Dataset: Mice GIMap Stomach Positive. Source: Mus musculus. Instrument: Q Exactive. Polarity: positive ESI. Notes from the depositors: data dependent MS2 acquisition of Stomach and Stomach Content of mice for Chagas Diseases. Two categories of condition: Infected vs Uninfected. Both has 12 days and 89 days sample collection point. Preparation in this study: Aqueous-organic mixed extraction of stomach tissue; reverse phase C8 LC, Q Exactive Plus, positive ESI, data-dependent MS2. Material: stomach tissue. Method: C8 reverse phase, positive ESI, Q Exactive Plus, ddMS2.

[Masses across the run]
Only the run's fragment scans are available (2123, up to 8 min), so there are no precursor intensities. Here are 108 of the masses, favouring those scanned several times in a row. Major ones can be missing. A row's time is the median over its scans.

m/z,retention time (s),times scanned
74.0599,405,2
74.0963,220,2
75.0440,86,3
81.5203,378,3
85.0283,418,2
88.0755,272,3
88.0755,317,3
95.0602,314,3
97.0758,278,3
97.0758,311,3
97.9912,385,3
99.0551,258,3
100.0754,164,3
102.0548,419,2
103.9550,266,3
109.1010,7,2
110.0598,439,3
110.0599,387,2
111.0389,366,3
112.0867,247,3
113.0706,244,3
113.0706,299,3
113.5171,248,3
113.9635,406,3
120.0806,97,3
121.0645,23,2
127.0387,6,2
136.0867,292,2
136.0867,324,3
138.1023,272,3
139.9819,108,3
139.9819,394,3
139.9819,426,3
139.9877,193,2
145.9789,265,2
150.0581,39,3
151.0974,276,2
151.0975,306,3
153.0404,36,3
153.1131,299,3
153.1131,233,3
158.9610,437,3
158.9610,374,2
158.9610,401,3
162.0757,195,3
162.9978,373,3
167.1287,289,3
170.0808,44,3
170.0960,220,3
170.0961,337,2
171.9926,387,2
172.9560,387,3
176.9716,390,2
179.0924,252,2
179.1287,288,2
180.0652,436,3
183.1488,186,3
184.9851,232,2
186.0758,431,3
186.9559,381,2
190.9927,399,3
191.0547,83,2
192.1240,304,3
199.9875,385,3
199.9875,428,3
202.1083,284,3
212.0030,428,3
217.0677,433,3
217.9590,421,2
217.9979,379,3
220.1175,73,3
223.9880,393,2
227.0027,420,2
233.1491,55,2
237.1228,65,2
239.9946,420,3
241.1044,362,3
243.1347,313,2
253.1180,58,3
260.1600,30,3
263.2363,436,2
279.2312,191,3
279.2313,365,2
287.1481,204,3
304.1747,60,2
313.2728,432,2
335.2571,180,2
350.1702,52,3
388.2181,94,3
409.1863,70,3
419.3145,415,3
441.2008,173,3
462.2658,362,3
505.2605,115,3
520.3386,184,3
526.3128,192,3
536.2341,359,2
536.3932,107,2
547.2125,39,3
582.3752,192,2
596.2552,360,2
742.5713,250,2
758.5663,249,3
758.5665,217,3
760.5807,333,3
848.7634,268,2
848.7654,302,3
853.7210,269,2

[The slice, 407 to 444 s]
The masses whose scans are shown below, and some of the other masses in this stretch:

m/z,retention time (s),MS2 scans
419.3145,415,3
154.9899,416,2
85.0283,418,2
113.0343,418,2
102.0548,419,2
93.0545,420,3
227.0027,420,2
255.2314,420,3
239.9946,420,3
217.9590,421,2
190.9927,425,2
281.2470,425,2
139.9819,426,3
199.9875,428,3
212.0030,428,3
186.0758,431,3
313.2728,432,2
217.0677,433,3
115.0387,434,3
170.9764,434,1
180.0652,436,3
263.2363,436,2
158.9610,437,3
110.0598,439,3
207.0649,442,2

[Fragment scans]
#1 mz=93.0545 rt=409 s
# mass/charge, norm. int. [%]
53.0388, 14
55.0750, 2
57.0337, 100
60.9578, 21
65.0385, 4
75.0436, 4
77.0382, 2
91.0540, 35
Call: Tentatively Glycerol, OCC(O)CO or a related isomer (C3H8O3, [M+H]+). Likely class: Organooxygen compounds.
Peaks: m/z 57.0337 C3H5O+ | m/z 75.0436 C3H7O2+
Chance of each structure for C3H8O3 [M+H]+: Glycerol, OCC(O)CO: 49% | none of these: 51%

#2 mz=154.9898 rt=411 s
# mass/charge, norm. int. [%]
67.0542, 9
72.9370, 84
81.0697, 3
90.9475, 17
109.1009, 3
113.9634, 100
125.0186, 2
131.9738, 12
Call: Likely inorganic or metal-containing ion.

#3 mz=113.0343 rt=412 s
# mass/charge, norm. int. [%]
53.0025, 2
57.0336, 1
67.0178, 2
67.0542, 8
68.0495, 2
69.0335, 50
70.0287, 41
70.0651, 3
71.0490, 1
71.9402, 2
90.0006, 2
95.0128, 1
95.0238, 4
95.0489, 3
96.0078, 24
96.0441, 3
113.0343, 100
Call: The ion is C4H5N2O2+. Likely class: Diazines.
Peaks: m/z 53.0025 C3HO+ | m/z 70.0287 C3H4NO+ | m/z 95.0238 C4H3N2O+ | m/z 96.0078 C4H2NO2+ | m/z 113.0343 precursor

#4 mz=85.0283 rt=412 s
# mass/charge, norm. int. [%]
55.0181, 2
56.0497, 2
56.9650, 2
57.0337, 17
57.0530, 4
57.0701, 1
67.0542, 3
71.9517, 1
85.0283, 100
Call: The ion is C4H5O2+. Possibly formed in the source.
Peaks: m/z 55.0181 C3H3O+ | m/z 57.0337 C3H5O+ | m/z 85.0283 precursor

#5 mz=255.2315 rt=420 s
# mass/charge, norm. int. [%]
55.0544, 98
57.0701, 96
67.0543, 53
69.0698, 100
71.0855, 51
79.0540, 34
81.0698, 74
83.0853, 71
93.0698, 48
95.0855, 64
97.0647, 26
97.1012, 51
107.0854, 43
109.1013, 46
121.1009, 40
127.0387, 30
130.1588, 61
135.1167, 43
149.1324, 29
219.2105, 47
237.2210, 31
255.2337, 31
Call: The ion is C16H31O2+. Likely class: Fatty Acyls.
Peaks: m/z 55.0544 C4H7+ | m/z 57.0701 C4H9+ | m/z 67.0543 C5H7+ | m/z 69.0698 C5H9+ | m/z 71.0855 C5H11+ | m/z 79.0540 C6H7+ | m/z 81.0698 C6H9+ | m/z 83.0853 C6H11+ | m/z 93.0698 C7H9+ | m/z 95.0855 C7H11+ | m/z 97.0647 C6H9O+ | m/z 97.1012 C7H13+ | m/z 107.0854 C8H11+ | m/z 109.1013 C8H13+ | m/z 121.1009 C9H13+ | m/z 135.1167 C10H15+ | m/z 219.2105 C16H27+ | m/z 237.2210 C16H29O+ | m/z 255.2337 precursor

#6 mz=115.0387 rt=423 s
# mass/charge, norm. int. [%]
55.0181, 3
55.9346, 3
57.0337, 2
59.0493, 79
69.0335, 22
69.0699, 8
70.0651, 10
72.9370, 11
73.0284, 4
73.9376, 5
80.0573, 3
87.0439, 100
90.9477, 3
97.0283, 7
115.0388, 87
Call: The ion is C5H7O3+. Possibly formed in the source.
Peaks: m/z 59.0493 C3H7O+ | m/z 69.0335 C4H5O+ | m/z 87.0439 C4H7O2+ | m/z 97.0283 C5H5O2+ | m/z 115.0388 precursor

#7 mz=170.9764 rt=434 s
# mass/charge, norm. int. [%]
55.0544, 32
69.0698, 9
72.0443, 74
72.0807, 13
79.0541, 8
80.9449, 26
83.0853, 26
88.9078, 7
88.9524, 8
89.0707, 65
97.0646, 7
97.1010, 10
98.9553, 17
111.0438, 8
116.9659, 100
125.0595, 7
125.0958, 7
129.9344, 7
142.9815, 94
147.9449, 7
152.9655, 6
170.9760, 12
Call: Mass differences fit CO to 142.9815.

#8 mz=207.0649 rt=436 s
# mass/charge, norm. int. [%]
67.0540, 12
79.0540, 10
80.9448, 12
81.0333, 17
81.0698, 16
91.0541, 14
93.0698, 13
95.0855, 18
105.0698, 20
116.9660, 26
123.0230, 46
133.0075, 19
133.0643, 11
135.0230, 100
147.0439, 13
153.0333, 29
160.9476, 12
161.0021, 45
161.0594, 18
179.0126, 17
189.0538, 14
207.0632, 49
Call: The ion is C11H11O4+.
Peaks: m/z 67.0540 C5H7+ | m/z 79.0540 C6H7+ | m/z 81.0333 C5H5O+ | m/z 91.0541 C7H7+ | m/z 93.0698 C7H9+ | m/z 105.0698 C8H9+ | m/z 133.0643 C9H9O+ | m/z 147.0439 C9H7O2+ | m/z 161.0594 C10H9O2+ | m/z 189.0538 C11H9O3+ | m/z 207.0632 precursor

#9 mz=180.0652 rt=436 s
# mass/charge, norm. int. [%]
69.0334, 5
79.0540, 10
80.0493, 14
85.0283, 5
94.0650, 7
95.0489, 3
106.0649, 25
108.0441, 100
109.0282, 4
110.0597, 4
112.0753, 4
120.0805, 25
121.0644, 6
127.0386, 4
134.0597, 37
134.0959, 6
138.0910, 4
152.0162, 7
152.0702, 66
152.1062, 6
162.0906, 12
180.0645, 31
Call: The ion is C9H10NO3+.
Peaks: m/z 69.0334 C4H5O+ | m/z 79.0540 C6H7+ | m/z 80.0493 C5H6N+ | m/z 85.0283 C4H5O2+ | m/z 94.0650 C6H8N+ | m/z 106.0649 C7H8N+ | m/z 108.0441 C6H6NO+ | m/z 121.0644 C8H9O+ | m/z 127.0386 C6H7O3+ | m/z 134.0597 C8H8NO+ | m/z 152.0702 C8H10NO2+ | m/z 180.0645 precursor
Chance of each structure: alapyridaine, CC(C(=O)[O-])[n+]1cc(O)ccc1CO as [M+H-H2O]+: 4% | 2-[2-formyl-5-(hydroxymethyl)pyrrol-1-yl]propanoic acid, CC(C(=O)O)n1c(C=O)ccc1CO as [M+H-H2O]+ (in silico): 4% | CC1C(=O)OCc2ccc(C=O)n21 as [M+H]+: 3% | none of these: 89%

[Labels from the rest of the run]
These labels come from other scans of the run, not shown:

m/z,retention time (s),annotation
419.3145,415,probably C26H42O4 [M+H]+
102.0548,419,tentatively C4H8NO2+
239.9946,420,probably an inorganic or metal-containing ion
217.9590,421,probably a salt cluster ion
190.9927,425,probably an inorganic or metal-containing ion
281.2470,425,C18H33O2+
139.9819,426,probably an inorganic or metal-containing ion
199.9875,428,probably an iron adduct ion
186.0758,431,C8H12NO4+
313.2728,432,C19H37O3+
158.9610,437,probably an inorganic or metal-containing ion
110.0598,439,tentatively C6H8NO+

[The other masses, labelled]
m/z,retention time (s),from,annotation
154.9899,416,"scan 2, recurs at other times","probably an inorganic or metal-containing ion (perhaps background, or a peak's tail)"
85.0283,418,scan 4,C4H5O2+
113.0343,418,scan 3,C4H5N2O2+
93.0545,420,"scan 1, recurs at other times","tentatively Glycerol or an isomer, C3H8O3 [M+H]+ (perhaps background, or a peak's tail)"
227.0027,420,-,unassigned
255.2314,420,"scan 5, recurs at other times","C16H31O2+ (perhaps background, or a peak's tail)"
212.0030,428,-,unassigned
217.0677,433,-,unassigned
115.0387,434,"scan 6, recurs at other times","C5H7O3+ (perhaps background, or a peak's tail)"
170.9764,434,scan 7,unassigned
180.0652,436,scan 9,C9H10NO3+
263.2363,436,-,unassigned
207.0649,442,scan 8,C11H11O4+